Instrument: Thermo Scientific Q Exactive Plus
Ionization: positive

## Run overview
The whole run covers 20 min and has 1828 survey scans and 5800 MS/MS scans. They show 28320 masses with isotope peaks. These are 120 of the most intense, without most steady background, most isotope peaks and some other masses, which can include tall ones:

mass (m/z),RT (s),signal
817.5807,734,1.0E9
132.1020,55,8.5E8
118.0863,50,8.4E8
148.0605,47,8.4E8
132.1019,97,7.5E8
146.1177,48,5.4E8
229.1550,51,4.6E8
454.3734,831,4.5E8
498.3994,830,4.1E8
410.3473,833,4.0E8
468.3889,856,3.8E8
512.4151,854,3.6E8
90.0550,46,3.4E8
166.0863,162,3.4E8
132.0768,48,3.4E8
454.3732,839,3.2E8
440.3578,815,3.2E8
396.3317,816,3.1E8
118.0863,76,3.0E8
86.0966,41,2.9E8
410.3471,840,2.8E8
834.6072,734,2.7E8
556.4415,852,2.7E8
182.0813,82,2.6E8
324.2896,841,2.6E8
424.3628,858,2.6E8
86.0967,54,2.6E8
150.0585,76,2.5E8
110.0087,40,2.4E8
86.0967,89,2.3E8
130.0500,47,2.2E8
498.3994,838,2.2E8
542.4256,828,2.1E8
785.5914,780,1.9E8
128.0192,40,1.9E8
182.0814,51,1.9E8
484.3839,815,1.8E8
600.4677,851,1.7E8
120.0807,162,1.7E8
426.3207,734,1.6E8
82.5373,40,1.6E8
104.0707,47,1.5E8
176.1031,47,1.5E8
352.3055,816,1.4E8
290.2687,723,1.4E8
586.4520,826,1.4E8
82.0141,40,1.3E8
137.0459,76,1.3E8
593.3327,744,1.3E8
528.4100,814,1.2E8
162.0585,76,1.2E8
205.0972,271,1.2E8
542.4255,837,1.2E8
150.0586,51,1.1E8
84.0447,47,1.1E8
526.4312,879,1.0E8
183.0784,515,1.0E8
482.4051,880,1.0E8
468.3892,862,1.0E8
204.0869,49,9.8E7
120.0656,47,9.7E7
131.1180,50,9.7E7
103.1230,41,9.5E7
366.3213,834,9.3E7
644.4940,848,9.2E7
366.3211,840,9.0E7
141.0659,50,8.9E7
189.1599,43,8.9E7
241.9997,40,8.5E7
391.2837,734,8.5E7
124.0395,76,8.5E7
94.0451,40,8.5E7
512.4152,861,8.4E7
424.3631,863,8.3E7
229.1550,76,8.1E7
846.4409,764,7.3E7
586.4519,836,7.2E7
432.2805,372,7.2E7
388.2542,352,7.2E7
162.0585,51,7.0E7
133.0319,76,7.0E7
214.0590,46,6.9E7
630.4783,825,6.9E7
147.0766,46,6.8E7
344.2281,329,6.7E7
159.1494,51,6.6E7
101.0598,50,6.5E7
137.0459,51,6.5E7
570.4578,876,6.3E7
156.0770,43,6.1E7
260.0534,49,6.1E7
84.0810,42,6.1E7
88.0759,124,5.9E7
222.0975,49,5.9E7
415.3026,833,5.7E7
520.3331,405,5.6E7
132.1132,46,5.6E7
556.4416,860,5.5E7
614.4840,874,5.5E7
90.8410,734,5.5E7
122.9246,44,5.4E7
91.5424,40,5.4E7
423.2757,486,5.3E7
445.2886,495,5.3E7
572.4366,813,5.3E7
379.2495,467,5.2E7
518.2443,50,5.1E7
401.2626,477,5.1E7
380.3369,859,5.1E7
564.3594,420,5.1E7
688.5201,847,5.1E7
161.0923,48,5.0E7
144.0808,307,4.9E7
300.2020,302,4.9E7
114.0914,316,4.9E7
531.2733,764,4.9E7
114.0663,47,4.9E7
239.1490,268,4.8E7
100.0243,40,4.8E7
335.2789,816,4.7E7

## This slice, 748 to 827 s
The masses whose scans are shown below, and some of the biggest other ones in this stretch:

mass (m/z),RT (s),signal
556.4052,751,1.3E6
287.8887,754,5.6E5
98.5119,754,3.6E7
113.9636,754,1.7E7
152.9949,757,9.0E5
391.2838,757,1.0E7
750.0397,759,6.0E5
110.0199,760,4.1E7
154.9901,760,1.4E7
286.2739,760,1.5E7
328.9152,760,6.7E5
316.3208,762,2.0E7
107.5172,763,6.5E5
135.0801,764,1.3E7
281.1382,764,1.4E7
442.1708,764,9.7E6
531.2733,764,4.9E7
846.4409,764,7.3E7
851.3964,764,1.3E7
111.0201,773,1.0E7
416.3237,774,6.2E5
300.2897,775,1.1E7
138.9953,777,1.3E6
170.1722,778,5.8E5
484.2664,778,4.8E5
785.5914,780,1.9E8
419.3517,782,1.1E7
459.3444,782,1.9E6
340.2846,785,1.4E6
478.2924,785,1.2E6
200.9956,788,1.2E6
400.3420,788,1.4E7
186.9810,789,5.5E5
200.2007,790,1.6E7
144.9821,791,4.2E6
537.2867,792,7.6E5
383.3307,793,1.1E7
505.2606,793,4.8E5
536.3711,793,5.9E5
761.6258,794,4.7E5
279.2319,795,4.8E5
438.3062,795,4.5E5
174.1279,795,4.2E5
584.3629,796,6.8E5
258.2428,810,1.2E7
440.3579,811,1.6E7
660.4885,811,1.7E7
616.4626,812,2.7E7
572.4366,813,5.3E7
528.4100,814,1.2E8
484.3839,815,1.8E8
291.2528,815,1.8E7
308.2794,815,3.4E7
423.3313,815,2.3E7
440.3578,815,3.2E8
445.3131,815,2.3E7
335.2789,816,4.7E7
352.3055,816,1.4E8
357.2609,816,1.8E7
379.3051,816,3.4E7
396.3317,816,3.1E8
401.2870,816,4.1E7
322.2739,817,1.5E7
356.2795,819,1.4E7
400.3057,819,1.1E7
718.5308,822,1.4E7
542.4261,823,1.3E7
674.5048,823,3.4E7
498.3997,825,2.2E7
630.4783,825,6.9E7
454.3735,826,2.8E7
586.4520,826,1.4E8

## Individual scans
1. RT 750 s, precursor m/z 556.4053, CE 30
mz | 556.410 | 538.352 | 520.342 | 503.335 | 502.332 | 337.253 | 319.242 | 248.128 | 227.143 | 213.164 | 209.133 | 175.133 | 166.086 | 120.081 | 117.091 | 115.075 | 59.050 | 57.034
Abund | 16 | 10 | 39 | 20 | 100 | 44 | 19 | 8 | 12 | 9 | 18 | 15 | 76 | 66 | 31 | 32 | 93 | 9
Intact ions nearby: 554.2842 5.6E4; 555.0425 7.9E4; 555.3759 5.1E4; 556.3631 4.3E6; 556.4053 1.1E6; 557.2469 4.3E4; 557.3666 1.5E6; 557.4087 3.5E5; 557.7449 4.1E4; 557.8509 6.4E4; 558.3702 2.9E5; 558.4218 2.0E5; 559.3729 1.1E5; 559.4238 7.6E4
Composition C27H58NO10+; not identified further. Class: Organooxygen compounds. This scan alone may not settle the call. The spectrum may be mixed.
Fragment ions: 57.034 = C3H5O+; 59.050 = C3H7O+; 115.075 = C6H11O2+; 117.091 = C6H13O2+; 166.086 = C9H12NO2+; 175.133 = C9H19O3+; 209.133 = C16H17+; 213.164 = C16H21+; 227.143 = C16H19O+; 248.128 = C14H18NO3+; 556.410 = C27H58NO10+ (precursor)

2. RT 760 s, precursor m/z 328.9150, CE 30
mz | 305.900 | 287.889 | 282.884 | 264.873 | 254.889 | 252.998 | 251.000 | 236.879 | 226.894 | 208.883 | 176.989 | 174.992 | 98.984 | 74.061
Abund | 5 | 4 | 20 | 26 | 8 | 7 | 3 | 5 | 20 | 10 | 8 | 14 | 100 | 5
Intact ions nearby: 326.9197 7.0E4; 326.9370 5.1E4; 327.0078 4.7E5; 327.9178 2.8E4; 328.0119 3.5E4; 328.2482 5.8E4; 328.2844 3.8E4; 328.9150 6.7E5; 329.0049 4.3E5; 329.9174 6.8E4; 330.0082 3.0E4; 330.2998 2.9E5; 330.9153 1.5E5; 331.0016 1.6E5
Likely inorganic or metal-containing ion.

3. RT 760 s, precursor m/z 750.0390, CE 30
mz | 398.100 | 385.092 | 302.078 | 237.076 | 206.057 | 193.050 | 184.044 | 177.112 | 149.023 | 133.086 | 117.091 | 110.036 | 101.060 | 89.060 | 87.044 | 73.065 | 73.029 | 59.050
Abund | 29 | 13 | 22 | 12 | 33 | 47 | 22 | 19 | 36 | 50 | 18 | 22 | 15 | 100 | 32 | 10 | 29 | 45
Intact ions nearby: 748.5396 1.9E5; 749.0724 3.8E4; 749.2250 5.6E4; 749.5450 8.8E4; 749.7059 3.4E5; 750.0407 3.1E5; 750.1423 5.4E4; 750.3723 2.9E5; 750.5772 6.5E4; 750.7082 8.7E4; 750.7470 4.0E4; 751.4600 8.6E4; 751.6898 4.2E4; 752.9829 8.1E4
Fragments with one fitting formula: 117.091 C6H13O2+, 101.060 C5H9O2+, 89.060 C4H9O2+, 87.044 C4H7O2+, 73.065 C4H9O+, 73.029 C3H5O2+, 59.050 C3H7O+. Commonly read as 89.060 (polyethylene glycol unit), though other structures fit. No formula scored well. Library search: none. The spectrum may be mixed.

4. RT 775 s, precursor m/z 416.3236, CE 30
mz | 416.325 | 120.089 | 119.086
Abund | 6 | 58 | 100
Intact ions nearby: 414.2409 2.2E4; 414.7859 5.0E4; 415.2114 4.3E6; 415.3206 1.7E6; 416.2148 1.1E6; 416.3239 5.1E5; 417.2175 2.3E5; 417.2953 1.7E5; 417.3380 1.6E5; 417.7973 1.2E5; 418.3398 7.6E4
Composition C27H43O3+; not identified further. What was isolated is the M+1 isotope of that ion. The spectrum may be mixed.

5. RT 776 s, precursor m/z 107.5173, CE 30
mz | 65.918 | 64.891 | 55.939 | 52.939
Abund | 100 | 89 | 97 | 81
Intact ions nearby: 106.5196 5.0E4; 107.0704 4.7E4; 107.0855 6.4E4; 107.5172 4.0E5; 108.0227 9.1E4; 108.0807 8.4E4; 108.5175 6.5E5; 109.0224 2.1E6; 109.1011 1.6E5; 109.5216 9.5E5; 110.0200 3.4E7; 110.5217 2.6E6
Likely inorganic or metal-containing ion.

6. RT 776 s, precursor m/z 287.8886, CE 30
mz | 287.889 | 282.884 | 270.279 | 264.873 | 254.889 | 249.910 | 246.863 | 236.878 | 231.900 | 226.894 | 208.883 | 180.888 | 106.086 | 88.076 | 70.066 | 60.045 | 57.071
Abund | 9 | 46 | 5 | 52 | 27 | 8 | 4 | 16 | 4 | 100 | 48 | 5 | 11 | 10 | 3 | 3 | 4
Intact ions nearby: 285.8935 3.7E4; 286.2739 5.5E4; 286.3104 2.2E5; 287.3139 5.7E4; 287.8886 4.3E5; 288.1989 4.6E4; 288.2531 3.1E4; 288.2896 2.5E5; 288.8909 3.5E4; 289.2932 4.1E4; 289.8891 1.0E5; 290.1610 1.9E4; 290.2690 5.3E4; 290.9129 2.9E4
Likely inorganic or metal-containing ion.

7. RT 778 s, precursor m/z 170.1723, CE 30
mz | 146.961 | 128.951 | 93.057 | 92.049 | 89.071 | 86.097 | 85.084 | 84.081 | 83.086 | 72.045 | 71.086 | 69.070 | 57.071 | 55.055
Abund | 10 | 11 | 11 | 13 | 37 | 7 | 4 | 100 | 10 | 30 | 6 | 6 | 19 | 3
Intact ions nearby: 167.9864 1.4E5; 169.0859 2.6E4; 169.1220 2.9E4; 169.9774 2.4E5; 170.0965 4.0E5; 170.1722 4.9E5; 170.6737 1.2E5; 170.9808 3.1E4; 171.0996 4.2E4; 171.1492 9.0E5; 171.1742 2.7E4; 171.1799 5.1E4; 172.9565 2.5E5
No formula scored well. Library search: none. The spectrum may be mixed.

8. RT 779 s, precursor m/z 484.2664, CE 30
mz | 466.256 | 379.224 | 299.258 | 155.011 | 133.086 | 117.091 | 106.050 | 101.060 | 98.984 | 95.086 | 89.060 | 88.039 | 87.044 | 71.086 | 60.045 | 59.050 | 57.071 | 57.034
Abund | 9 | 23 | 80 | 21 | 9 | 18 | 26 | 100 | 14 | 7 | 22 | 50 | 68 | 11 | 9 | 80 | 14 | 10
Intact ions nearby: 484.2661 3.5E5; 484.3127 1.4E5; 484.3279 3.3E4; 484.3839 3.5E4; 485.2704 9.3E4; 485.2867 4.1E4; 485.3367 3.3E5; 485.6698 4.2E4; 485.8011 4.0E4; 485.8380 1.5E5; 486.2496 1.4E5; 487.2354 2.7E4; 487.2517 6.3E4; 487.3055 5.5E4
Ion formula probably C21H43NO9P+. This spectrum alone may not be enough to confirm it.
Fragment ions: 57.034 = C3H5O+; 57.071 = C4H9+; 59.050 = C3H7O+; 60.045 = C2H6NO+; 71.086 = C5H11+; 87.044 = C4H7O2+; 88.039 = C3H6NO2+; 89.060 = C4H9O2+; 95.086 = C7H11+; 98.984 = H4O4P+; 101.060 = C5H9O2+; 106.050 = C3H8NO3+; 117.091 = C6H13O2+; 155.011 = C3H8O5P+; 299.258 = C18H35O3+; 379.224 = C18H36O6P+; 466.256 = C21H41NO8P+ loss of H2O

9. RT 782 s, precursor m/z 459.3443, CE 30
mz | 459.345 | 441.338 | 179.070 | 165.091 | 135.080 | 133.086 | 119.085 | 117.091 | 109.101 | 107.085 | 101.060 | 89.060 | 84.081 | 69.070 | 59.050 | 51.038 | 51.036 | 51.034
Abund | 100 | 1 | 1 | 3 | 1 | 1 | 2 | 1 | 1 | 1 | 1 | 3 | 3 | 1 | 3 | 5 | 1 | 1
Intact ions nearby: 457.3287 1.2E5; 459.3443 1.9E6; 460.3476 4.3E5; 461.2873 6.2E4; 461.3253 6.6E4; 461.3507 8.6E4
Fragments with one fitting formula: 119.085 C9H11+, 117.091 C6H13O2+, 109.101 C8H13+, 107.085 C8H11+, 101.060 C5H9O2+, 89.060 C4H9O2+, 84.081 C5H10N+, 69.070 C5H9+, 59.050 C3H7O+. Commonly read as 89.060 (polyethylene glycol unit), 84.081 (lysine or pipecolate immonium), though other structures fit. No formula scored well. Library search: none.

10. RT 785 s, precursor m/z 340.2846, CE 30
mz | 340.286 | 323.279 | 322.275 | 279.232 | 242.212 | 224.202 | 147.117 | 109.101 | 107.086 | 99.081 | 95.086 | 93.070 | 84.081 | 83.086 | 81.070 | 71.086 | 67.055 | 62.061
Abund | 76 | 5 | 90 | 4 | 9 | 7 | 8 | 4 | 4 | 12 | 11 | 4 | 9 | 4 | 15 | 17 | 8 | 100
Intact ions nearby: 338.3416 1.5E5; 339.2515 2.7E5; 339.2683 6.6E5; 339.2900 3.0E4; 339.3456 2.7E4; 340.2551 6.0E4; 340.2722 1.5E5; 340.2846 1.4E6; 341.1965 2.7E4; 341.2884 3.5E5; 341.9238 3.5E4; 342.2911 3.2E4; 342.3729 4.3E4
Ion C20H38NO3+, likely [M+H]+ of C20H37NO3; structure open. Class: Organonitrogen compounds.
Fragment ions: 62.061 = C2H8NO+; 67.055 = C5H7+; 71.086 = C5H11+; 81.070 = C6H9+; 84.081 = C5H10N+; 93.070 = C7H9+; 95.086 = C7H11+; 99.081 = C6H11O+; 107.086 = C8H11+; 109.101 = C8H13+; 147.117 = C11H15+; 224.202 = C14H26NO+; 242.212 = C14H28NO2+ loss of C6H10O; 322.275 = C20H36NO2+ loss of H2O; 340.286 = C20H38NO3+ (precursor)

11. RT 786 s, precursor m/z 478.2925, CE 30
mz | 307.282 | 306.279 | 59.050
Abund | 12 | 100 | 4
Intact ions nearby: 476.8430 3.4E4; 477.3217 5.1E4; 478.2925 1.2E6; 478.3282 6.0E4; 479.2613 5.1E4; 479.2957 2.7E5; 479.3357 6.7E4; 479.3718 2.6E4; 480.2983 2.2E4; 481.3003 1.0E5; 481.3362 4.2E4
Tentatively GP-NAE 18:2, CCCCCC=CCC=CCCCCCCCC(=O)NCCOP(=O)(O)OCC(O)CO or a related isomer (C23H44NO7P, [M+H]+). Class: Glycerophospholipids.
Fragment ions: 306.279 = C20H36NO+

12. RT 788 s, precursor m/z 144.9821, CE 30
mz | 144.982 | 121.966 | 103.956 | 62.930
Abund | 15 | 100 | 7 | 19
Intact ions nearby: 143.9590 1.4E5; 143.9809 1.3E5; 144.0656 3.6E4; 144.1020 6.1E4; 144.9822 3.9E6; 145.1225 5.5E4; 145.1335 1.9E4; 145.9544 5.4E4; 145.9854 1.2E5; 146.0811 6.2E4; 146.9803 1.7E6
Likely inorganic or metal-containing ion.

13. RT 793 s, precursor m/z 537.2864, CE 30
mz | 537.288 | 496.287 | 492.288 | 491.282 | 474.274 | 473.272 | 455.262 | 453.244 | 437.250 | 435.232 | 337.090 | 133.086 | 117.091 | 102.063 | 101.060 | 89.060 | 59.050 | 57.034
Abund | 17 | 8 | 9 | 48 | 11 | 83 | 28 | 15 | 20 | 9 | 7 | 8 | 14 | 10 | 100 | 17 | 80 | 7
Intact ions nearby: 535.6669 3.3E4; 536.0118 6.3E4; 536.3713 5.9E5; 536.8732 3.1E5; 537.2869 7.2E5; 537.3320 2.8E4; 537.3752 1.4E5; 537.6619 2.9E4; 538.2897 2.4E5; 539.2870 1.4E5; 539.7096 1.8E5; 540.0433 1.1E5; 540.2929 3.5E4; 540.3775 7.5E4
Precursor loses CH2O2 to 491.282, CH2O2 + H2O to 473.272. Fragments with one fitting formula: 117.091 C6H13O2+, 101.060 C5H9O2+, 89.060 C4H9O2+, 59.050 C3H7O+, 57.034 C3H5O+. Commonly read as 89.060 (polyethylene glycol unit), though other structures fit. Ranked ion formulas (unconfirmed): C33H37N4O3+ 0.29; C27H46NaO7S+ 0.11. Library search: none.

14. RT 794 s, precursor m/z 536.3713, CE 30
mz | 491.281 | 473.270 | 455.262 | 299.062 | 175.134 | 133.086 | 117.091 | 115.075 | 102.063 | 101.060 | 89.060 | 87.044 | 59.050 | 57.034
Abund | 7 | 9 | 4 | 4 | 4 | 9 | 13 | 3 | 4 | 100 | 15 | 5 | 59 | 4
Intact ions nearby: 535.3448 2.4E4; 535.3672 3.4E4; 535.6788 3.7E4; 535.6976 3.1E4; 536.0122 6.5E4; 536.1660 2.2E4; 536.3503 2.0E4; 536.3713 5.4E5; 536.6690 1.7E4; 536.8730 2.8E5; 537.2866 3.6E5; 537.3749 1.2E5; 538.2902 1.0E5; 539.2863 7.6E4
Ranked ion formulas (unconfirmed): C27H55NO7P+ 0.62. If right, neutral C27H54NO7P, [M+H]+. If C27H55NO7P+: assigned product ions: 175.134 C9H19O3+, 117.091 C6H13O2+, 101.060 C5H9O2+, 87.044 C4H7O2+, 59.050 C3H7O+, 57.034 C3H5O+. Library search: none.

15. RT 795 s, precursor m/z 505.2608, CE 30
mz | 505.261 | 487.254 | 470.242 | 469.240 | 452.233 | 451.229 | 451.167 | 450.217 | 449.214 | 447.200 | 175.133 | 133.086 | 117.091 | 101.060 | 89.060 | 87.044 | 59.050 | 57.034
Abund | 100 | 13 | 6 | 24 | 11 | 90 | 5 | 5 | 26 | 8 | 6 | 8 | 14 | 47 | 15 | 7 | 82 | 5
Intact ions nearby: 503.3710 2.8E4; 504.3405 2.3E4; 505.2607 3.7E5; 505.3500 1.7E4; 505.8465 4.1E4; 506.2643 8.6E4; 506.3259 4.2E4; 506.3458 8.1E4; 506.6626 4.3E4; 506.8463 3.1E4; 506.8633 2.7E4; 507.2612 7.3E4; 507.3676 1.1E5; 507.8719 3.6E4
Precursor loses 2 H2O to 469.240, 3 H2O to 451.229. Fragments with one fitting formula: 117.091 C6H13O2+, 101.060 C5H9O2+, 89.060 C4H9O2+, 87.044 C4H7O2+, 59.050 C3H7O+, 57.034 C3H5O+. Commonly read as 89.060 (polyethylene glycol unit), though other structures fit. Ranked ion formulas (unconfirmed): C31H37O6+ 0.09. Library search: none.

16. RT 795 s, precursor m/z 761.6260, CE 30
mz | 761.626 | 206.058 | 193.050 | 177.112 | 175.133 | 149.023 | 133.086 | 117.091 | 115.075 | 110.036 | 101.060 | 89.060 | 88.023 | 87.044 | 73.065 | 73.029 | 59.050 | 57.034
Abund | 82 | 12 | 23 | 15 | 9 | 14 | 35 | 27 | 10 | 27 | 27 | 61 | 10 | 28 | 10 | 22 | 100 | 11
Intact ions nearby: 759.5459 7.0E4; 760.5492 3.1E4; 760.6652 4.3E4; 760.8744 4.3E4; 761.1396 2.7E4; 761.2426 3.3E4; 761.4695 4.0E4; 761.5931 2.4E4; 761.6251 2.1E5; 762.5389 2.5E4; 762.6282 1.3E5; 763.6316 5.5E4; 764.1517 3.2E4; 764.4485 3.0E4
Fragments with one fitting formula: 101.060 C5H9O2+, 89.060 C4H9O2+, 87.044 C4H7O2+, 73.065 C4H9O+, 73.029 C3H5O2+, 59.050 C3H7O+, 57.034 C3H5O+. Commonly read as 89.060 (polyethylene glycol unit), though other structures fit. No formula scored well. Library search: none.

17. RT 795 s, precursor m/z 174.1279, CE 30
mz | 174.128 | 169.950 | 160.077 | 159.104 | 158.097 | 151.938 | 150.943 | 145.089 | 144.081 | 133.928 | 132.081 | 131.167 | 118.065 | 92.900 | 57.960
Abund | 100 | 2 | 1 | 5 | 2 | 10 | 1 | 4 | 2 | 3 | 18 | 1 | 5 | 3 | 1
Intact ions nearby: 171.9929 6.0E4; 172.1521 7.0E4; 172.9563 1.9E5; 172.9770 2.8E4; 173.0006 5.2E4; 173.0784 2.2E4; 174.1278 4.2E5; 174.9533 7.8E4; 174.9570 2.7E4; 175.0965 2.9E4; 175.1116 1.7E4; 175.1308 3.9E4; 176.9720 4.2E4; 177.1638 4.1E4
Tentatively 2,2,4-Trimethyl-1,2-dihydroquinoline, CC1=CC(C)(C)Nc2ccccc21 or a related isomer (C12H15N, [M+H]+). Class: Quinolines and derivatives.
Candidates for C12H15N [M+H]+, with the chance of each: 2,2,4-Trimethyl-1,2-dihydroquinoline, CC1=CC(C)(C)Nc2ccccc21 0.41; not listed 0.59
Fragment ions: 118.065 = C8H8N+ loss of C4H8; 132.081 = C9H10N+ loss of C3H6; 144.081 = C10H10N+ loss of C2H6; 145.089 = C10H11N+•; 158.097 = C11H12N+ loss of CH4; 159.104 = C11H13N+•; 174.128 = C12H16N+ (precursor)

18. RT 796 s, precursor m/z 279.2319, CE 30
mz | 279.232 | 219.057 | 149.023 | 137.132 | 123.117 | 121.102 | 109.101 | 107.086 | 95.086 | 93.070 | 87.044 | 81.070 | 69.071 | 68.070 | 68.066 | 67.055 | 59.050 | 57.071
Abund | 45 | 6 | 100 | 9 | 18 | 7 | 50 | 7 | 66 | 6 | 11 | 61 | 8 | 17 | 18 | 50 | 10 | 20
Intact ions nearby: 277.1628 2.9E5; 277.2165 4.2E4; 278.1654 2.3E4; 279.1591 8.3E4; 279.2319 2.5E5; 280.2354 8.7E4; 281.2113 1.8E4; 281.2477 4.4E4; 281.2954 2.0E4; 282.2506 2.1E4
Ion formula probably C18H31O2+.
Fragment ions: 57.071 = C4H9+; 59.050 = C3H7O+; 67.055 = C5H7+; 81.070 = C6H9+; 87.044 = C4H7O2+; 93.070 = C7H9+; 95.086 = C7H11+; 107.086 = C8H11+; 109.101 = C8H13+; 121.102 = C9H13+; 123.117 = C9H15+; 137.132 = C10H17+; 279.232 = C18H31O2+ (precursor)

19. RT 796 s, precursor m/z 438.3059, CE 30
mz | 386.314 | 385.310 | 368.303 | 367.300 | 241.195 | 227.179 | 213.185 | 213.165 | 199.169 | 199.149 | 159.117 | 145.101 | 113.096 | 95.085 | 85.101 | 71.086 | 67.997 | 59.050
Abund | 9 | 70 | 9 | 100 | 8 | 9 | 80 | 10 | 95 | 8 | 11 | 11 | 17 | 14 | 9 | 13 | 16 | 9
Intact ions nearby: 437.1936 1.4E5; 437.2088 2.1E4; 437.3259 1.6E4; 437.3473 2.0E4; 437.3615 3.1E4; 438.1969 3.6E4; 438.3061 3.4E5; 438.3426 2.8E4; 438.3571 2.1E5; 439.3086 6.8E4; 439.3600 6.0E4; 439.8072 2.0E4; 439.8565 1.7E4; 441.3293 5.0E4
Ion formula probably C21H44NO8+. This spectrum alone may not be enough to confirm it.
Fragment ions: 59.050 = C3H7O+; 71.086 = C5H11+; 85.101 = C6H13+; 95.085 = C7H11+; 113.096 = C7H13O+; 145.101 = C11H13+; 159.117 = C12H15+; 199.149 = C15H19+; 199.169 = C12H23O2+; 213.165 = C16H21+; 213.185 = C13H25O2+; 227.179 = C17H23+

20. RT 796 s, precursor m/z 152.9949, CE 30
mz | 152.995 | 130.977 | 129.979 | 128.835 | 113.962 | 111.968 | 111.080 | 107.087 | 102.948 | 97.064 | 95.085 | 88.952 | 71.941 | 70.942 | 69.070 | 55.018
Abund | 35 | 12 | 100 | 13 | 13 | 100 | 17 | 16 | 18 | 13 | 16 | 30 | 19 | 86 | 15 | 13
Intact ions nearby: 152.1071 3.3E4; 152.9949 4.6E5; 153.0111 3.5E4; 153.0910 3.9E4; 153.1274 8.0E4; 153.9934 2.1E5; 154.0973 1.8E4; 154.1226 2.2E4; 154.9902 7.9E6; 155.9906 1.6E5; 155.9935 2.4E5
Likely inorganic or metal-containing ion.

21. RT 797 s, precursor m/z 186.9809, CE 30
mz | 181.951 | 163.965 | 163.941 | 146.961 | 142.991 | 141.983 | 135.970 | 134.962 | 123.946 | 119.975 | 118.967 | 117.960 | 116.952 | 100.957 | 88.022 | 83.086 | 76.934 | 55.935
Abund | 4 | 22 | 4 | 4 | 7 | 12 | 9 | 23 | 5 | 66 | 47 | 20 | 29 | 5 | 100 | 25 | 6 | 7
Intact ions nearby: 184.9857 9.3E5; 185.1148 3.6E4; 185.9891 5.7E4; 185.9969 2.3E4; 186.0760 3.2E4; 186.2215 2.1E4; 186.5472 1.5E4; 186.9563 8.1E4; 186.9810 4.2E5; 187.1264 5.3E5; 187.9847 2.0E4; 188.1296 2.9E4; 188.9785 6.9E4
Likely inorganic or metal-containing ion. The spectrum may be mixed.

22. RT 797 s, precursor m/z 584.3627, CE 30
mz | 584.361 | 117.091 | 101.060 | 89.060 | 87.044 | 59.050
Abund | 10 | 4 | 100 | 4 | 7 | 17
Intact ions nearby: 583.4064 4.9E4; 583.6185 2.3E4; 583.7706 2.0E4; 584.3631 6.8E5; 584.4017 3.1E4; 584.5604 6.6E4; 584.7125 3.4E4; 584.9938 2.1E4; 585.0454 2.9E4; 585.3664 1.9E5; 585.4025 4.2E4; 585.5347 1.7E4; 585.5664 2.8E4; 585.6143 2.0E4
Ranked ion formulas (unconfirmed): C31H54NO7S+ 0.67. If C31H54NO7S+: fragment formulas: 101.060 C5H9O2+, 87.044 C4H7O2+, 59.050 C3H7O+. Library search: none.

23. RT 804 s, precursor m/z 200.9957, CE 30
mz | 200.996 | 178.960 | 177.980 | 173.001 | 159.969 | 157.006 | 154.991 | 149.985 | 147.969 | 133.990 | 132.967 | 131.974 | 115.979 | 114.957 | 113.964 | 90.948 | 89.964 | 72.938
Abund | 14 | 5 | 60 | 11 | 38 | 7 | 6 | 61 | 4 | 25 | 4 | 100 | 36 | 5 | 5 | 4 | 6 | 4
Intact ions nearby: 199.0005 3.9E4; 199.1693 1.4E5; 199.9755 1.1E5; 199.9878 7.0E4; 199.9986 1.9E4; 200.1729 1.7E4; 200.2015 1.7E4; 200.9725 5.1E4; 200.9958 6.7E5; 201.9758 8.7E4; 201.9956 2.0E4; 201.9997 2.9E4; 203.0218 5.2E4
Likely inorganic or metal-containing ion.

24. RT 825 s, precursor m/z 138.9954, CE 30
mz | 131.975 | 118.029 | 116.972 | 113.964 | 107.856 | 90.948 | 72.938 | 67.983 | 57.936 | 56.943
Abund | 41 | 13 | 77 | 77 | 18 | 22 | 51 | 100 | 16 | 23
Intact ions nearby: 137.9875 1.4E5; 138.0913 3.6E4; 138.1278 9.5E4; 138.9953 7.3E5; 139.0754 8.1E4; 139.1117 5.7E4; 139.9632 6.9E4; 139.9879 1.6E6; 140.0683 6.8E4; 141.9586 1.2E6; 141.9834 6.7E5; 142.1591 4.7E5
Likely inorganic or metal-containing ion.

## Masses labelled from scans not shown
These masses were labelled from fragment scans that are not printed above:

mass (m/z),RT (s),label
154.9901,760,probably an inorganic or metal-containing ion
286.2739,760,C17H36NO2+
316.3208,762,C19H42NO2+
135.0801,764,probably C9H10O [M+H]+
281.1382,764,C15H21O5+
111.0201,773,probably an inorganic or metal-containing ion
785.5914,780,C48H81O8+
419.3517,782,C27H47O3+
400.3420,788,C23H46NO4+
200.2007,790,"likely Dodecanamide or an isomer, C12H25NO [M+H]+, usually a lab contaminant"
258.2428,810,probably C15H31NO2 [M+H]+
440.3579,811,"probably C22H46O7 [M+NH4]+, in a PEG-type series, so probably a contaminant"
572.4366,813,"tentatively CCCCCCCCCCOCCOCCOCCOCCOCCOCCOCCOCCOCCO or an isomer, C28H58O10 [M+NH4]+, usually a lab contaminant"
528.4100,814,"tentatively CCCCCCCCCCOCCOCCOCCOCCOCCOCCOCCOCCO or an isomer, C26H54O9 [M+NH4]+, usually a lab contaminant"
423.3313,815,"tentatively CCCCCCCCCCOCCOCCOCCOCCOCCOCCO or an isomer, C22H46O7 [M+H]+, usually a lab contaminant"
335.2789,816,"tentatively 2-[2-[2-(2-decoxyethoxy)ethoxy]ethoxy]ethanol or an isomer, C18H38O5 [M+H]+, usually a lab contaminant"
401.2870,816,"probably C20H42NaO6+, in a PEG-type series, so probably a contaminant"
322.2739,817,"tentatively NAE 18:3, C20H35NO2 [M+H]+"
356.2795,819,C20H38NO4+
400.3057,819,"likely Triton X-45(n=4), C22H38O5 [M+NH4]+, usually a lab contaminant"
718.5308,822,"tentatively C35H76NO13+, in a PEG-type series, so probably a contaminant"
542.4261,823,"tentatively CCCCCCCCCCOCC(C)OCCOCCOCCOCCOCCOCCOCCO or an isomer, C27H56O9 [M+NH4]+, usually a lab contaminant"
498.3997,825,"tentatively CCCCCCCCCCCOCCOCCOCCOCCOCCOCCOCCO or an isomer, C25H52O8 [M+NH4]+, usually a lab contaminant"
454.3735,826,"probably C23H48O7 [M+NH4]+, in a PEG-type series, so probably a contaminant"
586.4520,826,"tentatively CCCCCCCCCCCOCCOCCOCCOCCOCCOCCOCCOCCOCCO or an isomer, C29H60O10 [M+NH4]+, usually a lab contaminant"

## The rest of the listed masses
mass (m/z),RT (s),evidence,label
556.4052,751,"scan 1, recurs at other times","probably C27H58NO10+ (the spectrum may be mixed) (perhaps background, or a peak's tail)"
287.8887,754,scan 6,probably an inorganic or metal-containing ion
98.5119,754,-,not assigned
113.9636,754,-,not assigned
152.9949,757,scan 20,probably an inorganic or metal-containing ion
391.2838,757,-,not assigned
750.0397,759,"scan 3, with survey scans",probably an isotope peak of 749.7052
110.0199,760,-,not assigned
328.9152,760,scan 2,probably an inorganic or metal-containing ion
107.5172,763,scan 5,probably an inorganic or metal-containing ion
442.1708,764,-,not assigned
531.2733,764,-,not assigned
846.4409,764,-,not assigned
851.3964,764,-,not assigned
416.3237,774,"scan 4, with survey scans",probably an isotope peak of 415.3204
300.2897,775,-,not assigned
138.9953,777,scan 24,probably an inorganic or metal-containing ion
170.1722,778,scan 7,not assigned
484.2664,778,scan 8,tentatively C21H43NO9P+
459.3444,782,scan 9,not assigned
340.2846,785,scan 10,probably C20H37NO3 [M+H]+
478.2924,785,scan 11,"tentatively GP-NAE 18:2 or an isomer, C23H44NO7P [M+H]+"
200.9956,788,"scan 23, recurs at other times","probably an inorganic or metal-containing ion (perhaps background, or a peak's tail)"
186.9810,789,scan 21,probably an inorganic or metal-containing ion
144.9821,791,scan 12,probably an inorganic or metal-containing ion
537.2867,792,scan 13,not assigned
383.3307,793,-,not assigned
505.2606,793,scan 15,not assigned
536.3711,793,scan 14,not assigned
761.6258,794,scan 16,not assigned
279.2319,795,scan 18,tentatively C18H31O2+
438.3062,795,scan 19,tentatively C21H44NO8+
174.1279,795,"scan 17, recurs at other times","tentatively 2,2,4-Trimethyl-1,2-dihydroquinoline or an isomer, C12H15N [M+H]+, usually a lab contaminant (perhaps background, or a peak's tail)"
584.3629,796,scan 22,not assigned
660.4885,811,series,"probably an ethoxylated polymer, in a series with steps of C2H4O"
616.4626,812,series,"probably an ethoxylated polymer, in a series with steps of C2H4O"
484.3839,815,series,"probably an ethoxylated polymer, in a series with steps of C2H4O"
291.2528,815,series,"probably an ethoxylated polymer, in a series with steps of C2H4O"
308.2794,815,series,"probably an ethoxylated polymer, in a series with steps of C2H4O"
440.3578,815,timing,"probably [M+NH4]+ of the molecule that gives 423.3313 (tentatively CCCCCCCCCCOCCOCCOCCOCCOCCOCCO or an isomer), usually a lab contaminant"
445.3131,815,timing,"probably [M+Na]+ of the molecule that gives 423.3313 (tentatively CCCCCCCCCCOCCOCCOCCOCCOCCOCCO or an isomer), usually a lab contaminant"
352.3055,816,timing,"probably [M+NH4]+ of the molecule that gives 335.2789 (C18H38O5), usually a lab contaminant"
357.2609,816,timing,"probably [M+Na]+ of the molecule that gives 335.2789 (C18H38O5), usually a lab contaminant"
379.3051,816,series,"probably an ethoxylated polymer, in a series with steps of C2H4O"
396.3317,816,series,"probably an ethoxylated polymer, in a series with steps of C2H4O"
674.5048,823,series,"probably an ethoxylated polymer, in a series with steps of C2H4O"
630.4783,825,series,"probably an ethoxylated polymer, in a series with steps of C2H4O"

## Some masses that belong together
- At 815 s, 3 masses probably come from one molecule, tentatively CCCCCCCCCCOCCOCCOCCOCCOCCOCCO or an isomer (C22H46O7), usually a lab contaminant: 423.3313 [M+H]+, 445.3131 [M+Na]+ and 440.3578 [M+NH4]+.
- At 816 s, 3 masses probably come from one molecule, tentatively 2-[2-[2-(2-decoxyethoxy)ethoxy]ethoxy]ethanol or an isomer (C18H38O5), usually a lab contaminant: 335.2789 [M+H]+, 357.2609 [M+Na]+ and 352.3055 [M+NH4]+.